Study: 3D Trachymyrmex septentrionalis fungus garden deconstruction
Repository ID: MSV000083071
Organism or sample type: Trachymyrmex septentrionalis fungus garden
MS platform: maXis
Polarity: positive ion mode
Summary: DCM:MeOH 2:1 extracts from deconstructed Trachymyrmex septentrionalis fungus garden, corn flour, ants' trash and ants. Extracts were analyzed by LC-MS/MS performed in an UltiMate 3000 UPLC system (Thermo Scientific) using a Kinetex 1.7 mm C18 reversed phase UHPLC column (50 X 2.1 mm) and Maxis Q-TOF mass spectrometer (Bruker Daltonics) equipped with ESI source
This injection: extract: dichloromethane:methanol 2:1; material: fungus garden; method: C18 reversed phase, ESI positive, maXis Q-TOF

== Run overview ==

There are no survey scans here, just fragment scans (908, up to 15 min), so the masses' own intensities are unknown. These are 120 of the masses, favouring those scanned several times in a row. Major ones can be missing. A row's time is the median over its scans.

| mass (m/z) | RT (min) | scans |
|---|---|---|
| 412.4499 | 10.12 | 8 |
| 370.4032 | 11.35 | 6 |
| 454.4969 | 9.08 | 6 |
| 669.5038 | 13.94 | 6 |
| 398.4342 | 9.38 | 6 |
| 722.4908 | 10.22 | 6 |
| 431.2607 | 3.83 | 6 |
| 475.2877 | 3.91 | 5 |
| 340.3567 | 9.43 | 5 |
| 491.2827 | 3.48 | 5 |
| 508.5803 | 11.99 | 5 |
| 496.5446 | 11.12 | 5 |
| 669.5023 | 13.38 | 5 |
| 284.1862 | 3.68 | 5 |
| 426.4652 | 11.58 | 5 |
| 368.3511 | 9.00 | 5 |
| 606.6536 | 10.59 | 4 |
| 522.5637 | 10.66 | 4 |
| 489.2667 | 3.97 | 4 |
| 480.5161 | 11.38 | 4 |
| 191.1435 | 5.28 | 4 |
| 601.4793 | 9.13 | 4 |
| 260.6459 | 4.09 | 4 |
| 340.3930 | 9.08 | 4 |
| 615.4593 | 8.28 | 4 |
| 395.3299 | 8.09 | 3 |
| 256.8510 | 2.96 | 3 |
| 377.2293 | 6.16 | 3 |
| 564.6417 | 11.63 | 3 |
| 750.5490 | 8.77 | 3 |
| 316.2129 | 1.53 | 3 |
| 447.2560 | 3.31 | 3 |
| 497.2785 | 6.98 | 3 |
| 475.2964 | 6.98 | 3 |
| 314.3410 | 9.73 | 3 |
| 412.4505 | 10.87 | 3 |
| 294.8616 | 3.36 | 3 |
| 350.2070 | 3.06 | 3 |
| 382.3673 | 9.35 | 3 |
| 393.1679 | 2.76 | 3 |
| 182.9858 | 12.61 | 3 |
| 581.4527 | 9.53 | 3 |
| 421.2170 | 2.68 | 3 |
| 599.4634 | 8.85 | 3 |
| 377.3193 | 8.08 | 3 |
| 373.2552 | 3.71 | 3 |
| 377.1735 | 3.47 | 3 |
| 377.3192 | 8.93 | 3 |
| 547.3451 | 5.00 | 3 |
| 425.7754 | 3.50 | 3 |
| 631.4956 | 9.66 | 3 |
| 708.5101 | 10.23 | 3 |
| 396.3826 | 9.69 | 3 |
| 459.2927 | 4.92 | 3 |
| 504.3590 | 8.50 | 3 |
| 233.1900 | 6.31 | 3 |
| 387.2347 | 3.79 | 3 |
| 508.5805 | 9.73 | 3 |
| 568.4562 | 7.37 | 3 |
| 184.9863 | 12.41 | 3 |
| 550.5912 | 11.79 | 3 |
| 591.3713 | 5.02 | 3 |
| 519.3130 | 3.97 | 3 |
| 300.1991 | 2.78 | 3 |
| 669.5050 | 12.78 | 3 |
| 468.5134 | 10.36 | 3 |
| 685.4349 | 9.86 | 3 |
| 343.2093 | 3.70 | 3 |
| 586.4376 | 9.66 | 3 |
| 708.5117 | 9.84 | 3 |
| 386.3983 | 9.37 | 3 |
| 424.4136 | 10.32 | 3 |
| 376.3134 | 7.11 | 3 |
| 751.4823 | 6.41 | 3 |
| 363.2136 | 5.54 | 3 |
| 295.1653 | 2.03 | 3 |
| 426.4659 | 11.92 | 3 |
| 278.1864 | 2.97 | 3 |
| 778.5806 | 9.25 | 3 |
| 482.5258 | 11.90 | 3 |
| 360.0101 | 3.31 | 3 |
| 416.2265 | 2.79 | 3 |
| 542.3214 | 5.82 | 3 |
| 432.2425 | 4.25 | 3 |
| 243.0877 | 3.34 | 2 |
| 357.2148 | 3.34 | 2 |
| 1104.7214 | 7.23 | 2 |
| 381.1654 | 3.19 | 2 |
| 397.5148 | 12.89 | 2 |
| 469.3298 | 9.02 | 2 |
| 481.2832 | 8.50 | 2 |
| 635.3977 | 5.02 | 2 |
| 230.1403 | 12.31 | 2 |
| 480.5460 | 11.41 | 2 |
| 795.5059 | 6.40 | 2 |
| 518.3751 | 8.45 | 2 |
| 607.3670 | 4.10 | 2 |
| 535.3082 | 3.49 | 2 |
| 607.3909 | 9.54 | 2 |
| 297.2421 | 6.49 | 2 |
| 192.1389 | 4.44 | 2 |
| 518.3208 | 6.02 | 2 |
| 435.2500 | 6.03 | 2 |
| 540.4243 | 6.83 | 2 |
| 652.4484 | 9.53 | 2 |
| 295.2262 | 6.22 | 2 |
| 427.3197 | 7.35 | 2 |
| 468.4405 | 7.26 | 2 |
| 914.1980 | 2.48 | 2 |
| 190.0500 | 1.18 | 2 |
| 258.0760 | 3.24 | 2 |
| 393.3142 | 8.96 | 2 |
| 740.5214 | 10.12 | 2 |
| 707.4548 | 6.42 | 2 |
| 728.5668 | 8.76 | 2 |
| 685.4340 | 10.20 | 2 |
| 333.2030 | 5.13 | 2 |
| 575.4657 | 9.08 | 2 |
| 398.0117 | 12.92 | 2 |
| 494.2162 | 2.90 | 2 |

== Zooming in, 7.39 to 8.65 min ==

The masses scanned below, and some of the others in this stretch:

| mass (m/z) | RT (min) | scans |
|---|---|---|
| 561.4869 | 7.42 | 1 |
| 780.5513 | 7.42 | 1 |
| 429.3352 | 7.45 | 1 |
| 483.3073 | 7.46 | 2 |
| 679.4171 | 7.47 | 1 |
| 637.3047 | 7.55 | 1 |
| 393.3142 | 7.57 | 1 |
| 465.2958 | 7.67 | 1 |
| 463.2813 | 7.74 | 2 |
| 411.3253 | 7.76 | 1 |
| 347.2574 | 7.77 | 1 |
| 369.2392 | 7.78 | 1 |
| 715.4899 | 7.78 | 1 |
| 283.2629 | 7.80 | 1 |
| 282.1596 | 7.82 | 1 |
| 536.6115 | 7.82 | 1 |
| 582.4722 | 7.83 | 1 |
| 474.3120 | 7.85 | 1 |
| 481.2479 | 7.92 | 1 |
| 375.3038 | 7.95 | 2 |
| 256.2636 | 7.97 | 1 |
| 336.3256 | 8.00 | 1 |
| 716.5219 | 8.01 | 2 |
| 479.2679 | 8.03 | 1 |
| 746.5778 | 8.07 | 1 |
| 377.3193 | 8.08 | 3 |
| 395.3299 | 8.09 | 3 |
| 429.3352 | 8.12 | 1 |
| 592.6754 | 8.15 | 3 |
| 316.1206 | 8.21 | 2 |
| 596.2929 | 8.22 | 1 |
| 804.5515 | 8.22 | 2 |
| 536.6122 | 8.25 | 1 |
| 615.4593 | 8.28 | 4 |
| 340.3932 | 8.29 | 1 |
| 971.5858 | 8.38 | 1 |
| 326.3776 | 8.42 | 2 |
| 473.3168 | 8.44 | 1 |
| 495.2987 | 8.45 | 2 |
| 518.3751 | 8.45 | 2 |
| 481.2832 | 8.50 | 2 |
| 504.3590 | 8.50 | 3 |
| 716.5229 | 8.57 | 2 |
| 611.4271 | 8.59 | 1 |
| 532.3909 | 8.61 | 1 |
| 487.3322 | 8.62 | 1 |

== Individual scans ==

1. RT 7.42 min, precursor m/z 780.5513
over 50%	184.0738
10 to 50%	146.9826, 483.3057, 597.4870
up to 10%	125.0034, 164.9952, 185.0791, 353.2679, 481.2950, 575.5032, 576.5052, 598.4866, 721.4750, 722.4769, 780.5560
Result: Tentative composition C42H80NNaO8P+.
Peak assignments:
  146.9826 C2H5NaO4P+
  780.5560 precursor

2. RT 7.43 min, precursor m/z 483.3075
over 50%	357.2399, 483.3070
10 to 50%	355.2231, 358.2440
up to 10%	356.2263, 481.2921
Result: Tentative composition C28H44NaO5+.
Peak assignments:
  357.2399 C21H34NaO3+
  483.3070 precursor
Ranked candidates for C28H44O5 [M+Na]+:
  0.23 Chaxine D, CC(C)C(C)CCC(C)C1CCC2C(=CC(=O)OC3(C)CCC(O)CC3=O)C(=O)CCC21C
  0.77 none of these

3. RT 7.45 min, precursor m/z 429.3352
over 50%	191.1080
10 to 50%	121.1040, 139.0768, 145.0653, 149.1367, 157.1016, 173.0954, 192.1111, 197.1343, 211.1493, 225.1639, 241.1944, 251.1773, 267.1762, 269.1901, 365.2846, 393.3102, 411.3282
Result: C28H45O3+; most likely C28H44O3 as [M+H]+. No structure assigned.

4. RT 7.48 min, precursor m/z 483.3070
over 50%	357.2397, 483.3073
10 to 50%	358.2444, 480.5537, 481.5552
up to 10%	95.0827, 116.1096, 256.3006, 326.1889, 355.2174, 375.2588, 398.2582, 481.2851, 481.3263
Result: Tentative composition C28H44NaO5+.
Peak assignments:
  357.2397 C21H34NaO3+
  483.3073 precursor
Ranked candidates for C28H44O5 [M+Na]+:
  0.32 Chaxine D, CC(C)C(C)CCC(C)C1CCC2C(=CC(=O)OC3(C)CCC(O)CC3=O)C(=O)CCC21C
  0.68 none of these

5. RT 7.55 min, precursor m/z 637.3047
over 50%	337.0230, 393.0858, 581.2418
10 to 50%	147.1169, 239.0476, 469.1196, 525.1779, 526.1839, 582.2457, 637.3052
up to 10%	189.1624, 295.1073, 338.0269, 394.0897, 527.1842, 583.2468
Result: Tentative composition C33H51O8P2+.
Peak assignments:
  147.1169 C11H15+
  239.0476 C11H12O4P+
  295.1073 C8H25O7P2+
  393.0858 C15H23O8P2+
  469.1196 C21H27O8P2+
  581.2418 C29H43O8P2+ loss of C4H8
  637.3052 precursor
Ranked candidates for C33H50O8P2 [M+H]+:
  0.47 CC(C)(C)c1ccc(OP2(=O)OCC3(CO2)COP(=O)(Oc2ccc(C(C)(C)C)cc2C(C)(C)C)OC3)c(C(C)(C)C)c1
  0.53 none of these

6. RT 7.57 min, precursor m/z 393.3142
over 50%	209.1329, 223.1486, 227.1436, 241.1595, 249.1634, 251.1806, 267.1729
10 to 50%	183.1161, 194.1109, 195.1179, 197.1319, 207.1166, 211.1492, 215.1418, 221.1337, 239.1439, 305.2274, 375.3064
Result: Tentative composition C28H41O+.
Peak assignments:
  194.1109 C15H14+•
  195.1179 C15H15+
  197.1319 C15H17+
  207.1166 C16H15+
  209.1329 C16H17+
  211.1492 C16H19+
  221.1337 C17H17+
  223.1486 C17H19+
  227.1436 C16H19O+
  239.1439 C17H19O+
  241.1595 C17H21O+
  249.1634 C19H21+
  251.1806 C19H23+
  305.2274 C23H29+ loss of C5H12O
  375.3064 C28H39+ loss of H2O

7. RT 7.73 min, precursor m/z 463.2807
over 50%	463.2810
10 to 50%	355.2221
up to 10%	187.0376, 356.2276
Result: Tentative composition C28H40NaO4+. A better scan would help confirm this.

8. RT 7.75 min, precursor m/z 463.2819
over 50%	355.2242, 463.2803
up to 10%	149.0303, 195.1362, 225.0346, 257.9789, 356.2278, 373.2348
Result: C28H40NaO4+; most likely C28H40O4 as [M+Na]+. No structure assigned.
Peak assignments:
  355.2242 C21H32NaO3+
  373.2348 C21H34NaO4+ loss of C7H6
  463.2803 precursor
Ranked candidates for C28H40O4 [M+Na]+:
  0.48 Jiangxienone, CC(C)C(C)C=CC(C)C1CCC2C(=CC(=O)OC3(C)CCC=CC3=O)C(=O)CCC21C
  0.52 none of these

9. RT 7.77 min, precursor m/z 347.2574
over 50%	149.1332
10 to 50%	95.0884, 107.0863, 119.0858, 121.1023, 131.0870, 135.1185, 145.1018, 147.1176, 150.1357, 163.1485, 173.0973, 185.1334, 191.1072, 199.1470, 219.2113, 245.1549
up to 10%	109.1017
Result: C22H35O3+; most likely C22H34O3 as [M+H]+. No structure assigned.
Peak assignments:
  107.0863 C8H11+
  109.1017 C8H13+
  119.0858 C9H11+
  121.1023 C9H13+
  131.0870 C10H11+
  145.1018 C11H13+
  147.1176 C11H15+
  149.1332 C11H17+
  163.1485 C12H19+
  173.0973 C12H13O+
  185.1334 C14H17+
  191.1072 C12H15O2+
  219.2113 C16H27+
  245.1549 C16H21O2+
Ranked candidates for C22H34O3 [M+H]+:
  0.35 Volemolide, COC12CCC3(C)C(CCC3C(C)C=CC(C)C(C)C)C1=CC(=O)O2
  0.05 COC(=O)C1=CC(=O)CCC2(C)C1CCC2C(C)C=CC(C)C(C)C
  0.03 Demethylincisterol A4, CCC(C=CC(C)C1CCC2C3=CC(=O)OC3(O)CCC21C)C(C)C
  0.57 none of these

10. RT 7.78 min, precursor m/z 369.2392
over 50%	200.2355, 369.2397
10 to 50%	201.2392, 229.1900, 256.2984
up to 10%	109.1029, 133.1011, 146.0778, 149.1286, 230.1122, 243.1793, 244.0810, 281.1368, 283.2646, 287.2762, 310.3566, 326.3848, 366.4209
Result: Elutes with scan 9, and together they fit one molecule, C22H34O3, as [M+H]+ there and [M+Na]+ here. That would make the ion C22H34NaO3+.

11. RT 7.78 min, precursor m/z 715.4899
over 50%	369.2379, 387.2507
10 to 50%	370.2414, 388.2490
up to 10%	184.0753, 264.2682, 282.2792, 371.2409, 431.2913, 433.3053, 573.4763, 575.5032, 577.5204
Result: Appears at about the same time as scan 9, and the two masses fit one molecule, C22H34O3, as [M+H]+ there and [2M+Na]+ here. So this ion is probably C44H68NaO6+.

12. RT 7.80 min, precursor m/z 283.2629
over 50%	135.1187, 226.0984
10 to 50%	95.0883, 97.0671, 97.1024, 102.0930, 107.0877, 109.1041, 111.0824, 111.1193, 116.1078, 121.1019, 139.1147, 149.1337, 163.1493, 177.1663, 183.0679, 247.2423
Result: Tentative composition C18H35O2+. Much of the strong signal is not assigned to this ion.

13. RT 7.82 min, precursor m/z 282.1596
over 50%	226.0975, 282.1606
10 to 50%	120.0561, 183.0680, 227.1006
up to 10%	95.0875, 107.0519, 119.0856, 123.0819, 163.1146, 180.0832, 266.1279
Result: [M+H]+ of C17H19N3O; best candidate, uncertain: 2-(benzotriazol-2-yl)-6-tert-butyl-4-methylphenol, Cc1cc(-n2nc3ccccc3n2)c(O)c(C(C)(C)C)c1.
Peak assignments:
  120.0561 C6H6N3+
  183.0680 C12H9NO+•
  226.0975 C13H12N3O+ loss of C4H8
  266.1279 C16H16N3O+ loss of CH4
  282.1606 precursor
Ranked candidates for C17H19N3O [M+H]+:
  0.54 2-(benzotriazol-2-yl)-6-tert-butyl-4-methylphenol, Cc1cc(-n2nc3ccccc3n2)c(O)c(C(C)(C)C)c1
  0.05 2-(benzotriazol-2-yl)-6-tert-butyl-3-methylphenol, Cc1ccc(C(C)(C)C)c(O)c1-n1nc2ccccc2n1
  0.03 2-(benzotriazol-2-yl)-4-tert-butyl-6-methylphenol, Cc1cc(C(C)(C)C)cc(-n2nc3ccccc3n2)c1O
  0.03 2-(benzotriazol-2-yl)-5-tert-butyl-4-methylphenol, Cc1cc(-n2nc3ccccc3n2)c(O)cc1C(C)(C)C
  0.35 none of these

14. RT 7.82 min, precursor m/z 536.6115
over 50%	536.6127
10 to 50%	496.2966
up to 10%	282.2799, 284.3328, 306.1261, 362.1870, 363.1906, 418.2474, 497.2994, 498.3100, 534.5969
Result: Tentative composition C37H78N+.

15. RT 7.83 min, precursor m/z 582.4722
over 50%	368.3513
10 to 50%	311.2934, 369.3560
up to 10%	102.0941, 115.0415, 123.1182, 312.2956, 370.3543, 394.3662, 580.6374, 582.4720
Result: Composition C34H64NO6+; not identified further. A better scan would help confirm this.
Peak assignments:
  123.1182 C9H15+
  368.3513 C23H46NO2+
  582.4720 precursor

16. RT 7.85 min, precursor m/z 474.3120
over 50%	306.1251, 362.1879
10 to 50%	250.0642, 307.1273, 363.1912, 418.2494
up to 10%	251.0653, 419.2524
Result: Tentative composition C28H45NO3P+.
Peak assignments:
  250.0642 C12H13NO3P+
  306.1251 C16H21NO3P+
  362.1879 C20H29NO3P+
  418.2494 C24H37NO3P+ loss of C4H8
Ranked candidates for C28H44NO3P [M+H]+:
  0.18 CC(C)(C)c1ccc(OP(N)(=O)Oc2ccc(C(C)(C)C)cc2C(C)(C)C)c(C(C)(C)C)c1 (in silico)
  0.82 none of these

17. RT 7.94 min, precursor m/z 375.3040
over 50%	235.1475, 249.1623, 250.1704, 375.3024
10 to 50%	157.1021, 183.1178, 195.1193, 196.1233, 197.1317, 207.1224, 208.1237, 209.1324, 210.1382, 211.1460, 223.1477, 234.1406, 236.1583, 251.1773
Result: By mass alone: 157.1021 C12H13+.

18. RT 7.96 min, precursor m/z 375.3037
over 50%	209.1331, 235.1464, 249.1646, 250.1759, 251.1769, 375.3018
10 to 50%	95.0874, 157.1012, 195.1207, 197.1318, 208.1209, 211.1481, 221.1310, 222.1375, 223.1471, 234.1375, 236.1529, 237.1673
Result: By mass alone: 157.1012 C12H13+.

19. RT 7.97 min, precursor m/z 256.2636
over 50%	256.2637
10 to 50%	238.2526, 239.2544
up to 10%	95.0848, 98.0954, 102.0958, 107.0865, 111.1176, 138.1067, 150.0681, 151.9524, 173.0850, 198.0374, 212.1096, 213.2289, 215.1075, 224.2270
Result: Tentative composition C16H34NO+.

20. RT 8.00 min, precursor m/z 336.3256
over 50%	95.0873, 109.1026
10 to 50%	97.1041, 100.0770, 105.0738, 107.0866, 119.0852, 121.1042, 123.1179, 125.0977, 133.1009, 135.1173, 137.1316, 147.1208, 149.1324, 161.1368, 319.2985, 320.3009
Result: A weak lead: FA 22:2 amide, C22H41NO, [M+H]+.
Peak assignments:
  100.0770 C5H10NO+
  107.0866 C8H11+
  109.1026 C8H13+
  119.0852 C9H11+
  123.1179 C9H15+
  133.1009 C10H13+
  135.1173 C10H15+
  149.1324 C11H17+
  319.2985 C22H39O+ loss of NH3

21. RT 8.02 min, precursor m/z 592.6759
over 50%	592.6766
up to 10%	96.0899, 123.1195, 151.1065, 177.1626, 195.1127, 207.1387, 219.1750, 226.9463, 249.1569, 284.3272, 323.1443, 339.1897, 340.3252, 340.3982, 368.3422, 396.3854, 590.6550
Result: Tentative composition C41H86N+. A better scan would help confirm this.

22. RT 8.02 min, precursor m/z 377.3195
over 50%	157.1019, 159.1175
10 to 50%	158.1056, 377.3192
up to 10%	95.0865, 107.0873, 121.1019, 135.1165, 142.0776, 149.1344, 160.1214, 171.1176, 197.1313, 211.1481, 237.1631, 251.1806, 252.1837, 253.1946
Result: Tentative composition C28H41+.
Peak assignments:
  157.1019 C12H13+
  159.1175 C12H15+
  171.1176 C13H15+
  237.1631 C18H21+
  251.1806 C19H23+
  377.3192 precursor

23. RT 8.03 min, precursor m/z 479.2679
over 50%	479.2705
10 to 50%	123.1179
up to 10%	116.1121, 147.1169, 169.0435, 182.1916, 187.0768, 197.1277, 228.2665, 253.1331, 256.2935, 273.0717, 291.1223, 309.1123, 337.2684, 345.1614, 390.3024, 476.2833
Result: Tentative composition C28H41NaO3P+. This ion alone may not settle the call.

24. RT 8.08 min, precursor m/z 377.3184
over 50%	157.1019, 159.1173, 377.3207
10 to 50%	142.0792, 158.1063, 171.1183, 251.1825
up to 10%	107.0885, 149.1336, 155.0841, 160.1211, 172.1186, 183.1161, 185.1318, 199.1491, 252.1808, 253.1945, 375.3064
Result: Tentative composition C28H41+.
Peak assignments:
  142.0792 C11H10+•
  149.1336 C11H17+
  157.1019 C12H13+
  159.1173 C12H15+
  171.1183 C13H15+
  199.1491 C15H19+
  253.1945 C19H25+
  377.3207 precursor

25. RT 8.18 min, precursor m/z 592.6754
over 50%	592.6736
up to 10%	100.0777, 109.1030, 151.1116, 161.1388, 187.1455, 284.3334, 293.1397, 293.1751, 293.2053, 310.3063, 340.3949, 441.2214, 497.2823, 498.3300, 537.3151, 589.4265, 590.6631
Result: Tentative composition C41H86N+.

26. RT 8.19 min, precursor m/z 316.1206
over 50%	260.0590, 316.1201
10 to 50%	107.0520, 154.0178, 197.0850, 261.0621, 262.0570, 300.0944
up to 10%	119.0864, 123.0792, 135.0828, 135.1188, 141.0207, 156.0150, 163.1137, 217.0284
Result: Likely Bumetrizole, Cc1cc(-n2nc3ccc(Cl)cc3n2)c(O)c(C(C)(C)C)c1 (C17H18ClN3O, [M+H]+).
Peak assignments:
  119.0864 C9H11+
  154.0178 C6H5ClN3+
  197.0850 C10H14ClN2+
  260.0590 C13H11ClN3O+ loss of C4H8
  316.1201 precursor
Ranked candidates for C17H18ClN3O [M+H]+:
  0.89 Bumetrizole, Cc1cc(-n2nc3ccc(Cl)cc3n2)c(O)c(C(C)(C)C)c1
  0.11 none of these

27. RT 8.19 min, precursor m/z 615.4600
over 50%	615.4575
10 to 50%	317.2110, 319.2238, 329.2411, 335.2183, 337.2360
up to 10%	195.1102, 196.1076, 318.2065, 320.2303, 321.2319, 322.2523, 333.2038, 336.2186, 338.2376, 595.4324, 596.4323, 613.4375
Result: C36H64NaO6+; most likely C36H64O6 as [M+Na]+. No structure assigned.
Peak assignments:
  319.2238 C18H32NaO3+
  333.2038 C18H30NaO4+
  335.2183 C18H32NaO4+
  337.2360 C18H34NaO4+
  615.4575 precursor

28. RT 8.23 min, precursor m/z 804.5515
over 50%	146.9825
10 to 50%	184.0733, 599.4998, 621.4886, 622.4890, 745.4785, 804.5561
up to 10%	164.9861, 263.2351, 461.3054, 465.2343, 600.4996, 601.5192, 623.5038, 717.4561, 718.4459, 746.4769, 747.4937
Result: Tentative composition C44H80NNaO8P+.
Peak assignments:
  146.9825 C2H5NaO4P+
  263.2351 C16H32NaO+
  461.3054 C24H46O6P+
  718.4459 C38H66NNaO8P+ loss of C6H14
  745.4785 C41H71NaO8P+ loss of C3H9N
  746.4769 C40H70NNaO8P+ loss of C4H10
  747.4937 C41H73NaO8P+ loss of C3H7N
  804.5561 precursor

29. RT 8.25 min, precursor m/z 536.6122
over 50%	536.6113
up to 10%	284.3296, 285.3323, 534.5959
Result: Composition C37H78N+; not identified further. A better scan would help confirm this.

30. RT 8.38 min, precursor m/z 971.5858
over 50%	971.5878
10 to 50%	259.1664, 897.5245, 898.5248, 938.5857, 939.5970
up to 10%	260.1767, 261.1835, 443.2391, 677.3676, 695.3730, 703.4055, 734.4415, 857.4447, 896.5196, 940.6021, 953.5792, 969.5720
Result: Precursor loses H2O to 953.5792.

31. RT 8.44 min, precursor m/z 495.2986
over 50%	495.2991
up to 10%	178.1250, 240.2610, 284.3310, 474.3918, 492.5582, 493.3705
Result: Composition C29H45NaO3P+; not identified further. This ion alone may not settle the call.

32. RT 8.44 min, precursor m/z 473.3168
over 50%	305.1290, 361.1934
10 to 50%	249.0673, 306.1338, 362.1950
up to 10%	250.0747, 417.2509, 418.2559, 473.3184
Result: C29H46O3P+; most likely C29H45O3P as [M+H]+. No structure assigned. Likely class: Benzene and substituted derivatives. A better scan would help confirm this.
Peak assignments:
  249.0673 C13H14O3P+
  361.1934 C21H30O3P+
  473.3184 precursor
Ranked candidates for C29H45O3P [M+H]+:
  0.24 bis(2,4-ditert-butylphenyl) methyl phosphite, COP(Oc1ccc(C(C)(C)C)cc1C(C)(C)C)Oc1ccc(C(C)(C)C)cc1C(C)(C)C
  0.07 CC(C)(C)c1ccc(OP(C)(=O)Oc2ccc(C(C)(C)C)cc2C(C)(C)C)c(C(C)(C)C)c1
  0.03 Cc1cc(C(C)(C)C)c(OP(O)Oc2ccc(C(C)(C)C)cc2C(C)(C)C)c(C(C)(C)C)c1
  0.66 none of these

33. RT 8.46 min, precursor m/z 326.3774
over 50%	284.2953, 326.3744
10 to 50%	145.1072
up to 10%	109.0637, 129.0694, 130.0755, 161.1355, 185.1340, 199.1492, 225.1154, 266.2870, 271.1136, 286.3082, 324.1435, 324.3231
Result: Tentative composition C22H48N+. A better scan would help confirm this.

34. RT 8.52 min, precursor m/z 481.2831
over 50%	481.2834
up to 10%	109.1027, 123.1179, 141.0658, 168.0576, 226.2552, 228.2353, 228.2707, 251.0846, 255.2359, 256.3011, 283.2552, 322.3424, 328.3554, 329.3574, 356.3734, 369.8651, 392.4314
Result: By mass alone: 141.0658 C6H9N2O2+, 123.1179 C9H15+.

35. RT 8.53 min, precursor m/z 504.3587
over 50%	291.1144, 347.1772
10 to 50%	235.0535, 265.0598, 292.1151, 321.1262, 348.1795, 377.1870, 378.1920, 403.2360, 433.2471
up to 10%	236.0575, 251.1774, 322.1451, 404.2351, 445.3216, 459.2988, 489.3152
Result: [M+NH4]+ of C30H47O3P; best candidate, uncertain: bis(2,4-ditert-butylphenyl) ethyl phosphite, CCOP(Oc1ccc(C(C)(C)C)cc1C(C)(C)C)Oc1ccc(C(C)(C)C)cc1C(C)(C)C.
Peak assignments:
  291.1144 C16H20O3P+
  347.1772 C20H28O3P+
  404.2351 C23H35NO3P+
Ranked candidates for C30H47O3P [M+NH4]+:
  0.62 bis(2,4-ditert-butylphenyl) ethyl phosphite, CCOP(Oc1ccc(C(C)(C)C)cc1C(C)(C)C)Oc1ccc(C(C)(C)C)cc1C(C)(C)C
  0.38 none of these

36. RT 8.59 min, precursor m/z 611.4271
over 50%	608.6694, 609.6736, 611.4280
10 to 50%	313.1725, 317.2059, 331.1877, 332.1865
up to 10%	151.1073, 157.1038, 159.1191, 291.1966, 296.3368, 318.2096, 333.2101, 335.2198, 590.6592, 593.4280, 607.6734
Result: Tentative composition C36H60NaO6+. A better scan would help confirm this. Much of the strong signal is not assigned to this ion.

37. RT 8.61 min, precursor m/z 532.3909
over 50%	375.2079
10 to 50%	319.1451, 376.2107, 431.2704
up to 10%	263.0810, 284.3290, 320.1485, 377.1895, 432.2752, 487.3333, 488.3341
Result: Likely Irgafos 38, CCOP(Oc1c(C)cc(C(C)(C)C)cc1C(C)(C)C)Oc1c(C)cc(C(C)(C)C)cc1C(C)(C)C (C32H51O3P, [M+NH4]+). A better scan would help confirm this.
Peak assignments:
  319.1451 C18H24O3P+
  375.2079 C22H32O3P+
  431.2704 C26H40O3P+
  487.3333 C30H48O3P+ loss of C2H7N
Ranked candidates for C32H51O3P [M+NH4]+:
  0.77 Irgafos 38, CCOP(Oc1c(C)cc(C(C)(C)C)cc1C(C)(C)C)Oc1c(C)cc(C(C)(C)C)cc1C(C)(C)C
  0.23 none of these

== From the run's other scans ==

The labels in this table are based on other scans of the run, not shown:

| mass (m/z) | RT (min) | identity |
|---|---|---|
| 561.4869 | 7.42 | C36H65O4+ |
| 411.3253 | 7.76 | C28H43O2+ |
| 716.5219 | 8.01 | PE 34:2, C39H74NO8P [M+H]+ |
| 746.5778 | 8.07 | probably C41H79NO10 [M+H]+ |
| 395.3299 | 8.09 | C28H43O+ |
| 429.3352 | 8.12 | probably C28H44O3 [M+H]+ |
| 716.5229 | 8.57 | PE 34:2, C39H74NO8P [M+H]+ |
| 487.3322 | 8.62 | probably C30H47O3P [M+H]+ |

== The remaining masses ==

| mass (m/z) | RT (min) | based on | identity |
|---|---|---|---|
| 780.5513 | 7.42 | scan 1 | tentatively C42H80NNaO8P+ |
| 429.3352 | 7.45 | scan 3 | probably C28H44O3 [M+H]+ |
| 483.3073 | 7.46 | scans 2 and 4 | tentatively C28H44NaO5+ |
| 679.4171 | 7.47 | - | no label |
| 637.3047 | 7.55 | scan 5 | tentatively C33H51O8P2+ |
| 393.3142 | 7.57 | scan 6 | tentatively C28H41O+ |
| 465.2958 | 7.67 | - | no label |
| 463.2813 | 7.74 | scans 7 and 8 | probably C28H40O4 [M+Na]+ |
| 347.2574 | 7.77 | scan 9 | probably C22H34O3 [M+H]+ |
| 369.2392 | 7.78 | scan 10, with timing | probably [M+Na]+ of the molecule that gives 347.2574 (C22H34O3) |
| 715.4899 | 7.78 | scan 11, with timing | probably [2M+Na]+ of the molecule that gives 347.2574 (C22H34O3) |
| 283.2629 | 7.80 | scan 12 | tentatively C18H35O2+ (the spectrum may be mixed) |
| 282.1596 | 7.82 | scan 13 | tentatively 2-(benzotriazol-2-yl)-6-tert-butyl-4-methylphenol, C17H19N3O [M+H]+, usually a lab contaminant |
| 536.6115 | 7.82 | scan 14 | tentatively C37H78N+ |
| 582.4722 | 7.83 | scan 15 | probably C34H64NO6+ |
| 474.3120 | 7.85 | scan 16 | tentatively C28H45NO3P+ |
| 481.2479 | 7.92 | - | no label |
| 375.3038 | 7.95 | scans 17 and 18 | no label |
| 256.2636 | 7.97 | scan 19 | tentatively C16H34NO+ |
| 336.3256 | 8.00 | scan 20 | tentatively FA 22:2 amide, C22H41NO [M+H]+, usually a lab contaminant |
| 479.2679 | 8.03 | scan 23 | tentatively C28H41NaO3P+ |
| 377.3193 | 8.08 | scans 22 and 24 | tentatively C28H41+ |
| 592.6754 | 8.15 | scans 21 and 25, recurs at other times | tentatively C41H86N+ (perhaps background, or a peak's tail) |
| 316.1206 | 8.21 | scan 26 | likely Bumetrizole, C17H18ClN3O [M+H]+, usually a lab contaminant |
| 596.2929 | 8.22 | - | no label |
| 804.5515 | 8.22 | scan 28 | tentatively C44H80NNaO8P+ |
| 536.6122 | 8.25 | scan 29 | probably C37H78N+ |
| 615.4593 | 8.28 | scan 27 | probably C36H64O6 [M+Na]+ |
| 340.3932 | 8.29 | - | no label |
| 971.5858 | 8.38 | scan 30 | no label |
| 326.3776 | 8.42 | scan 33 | tentatively C22H48N+ |
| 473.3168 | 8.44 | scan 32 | probably C29H45O3P [M+H]+ |
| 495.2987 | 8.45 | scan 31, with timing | probably [M+Na]+ of the molecule that gives 473.3168 (C29H45O3P) |
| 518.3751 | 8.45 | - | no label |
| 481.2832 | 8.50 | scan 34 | no label |
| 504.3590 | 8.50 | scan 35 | tentatively bis(2,4-ditert-butylphenyl) ethyl phosphite, C30H47O3P [M+NH4]+, usually a lab contaminant |
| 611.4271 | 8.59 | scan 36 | tentatively C36H60NaO6+ (the spectrum may be mixed) |
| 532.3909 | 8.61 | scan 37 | likely Irgafos 38, C32H51O3P [M+NH4]+, usually a lab contaminant |

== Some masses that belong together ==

- At 7.77 min, 3 masses probably come from one molecule, C22H34O3: 347.2574 [M+H]+, 369.2392 [M+Na]+ and 715.4899 [2M+Na]+.
- At 8.44 min, 2 masses probably come from one molecule, C29H45O3P: 473.3168 [M+H]+ and 495.2987 [M+Na]+.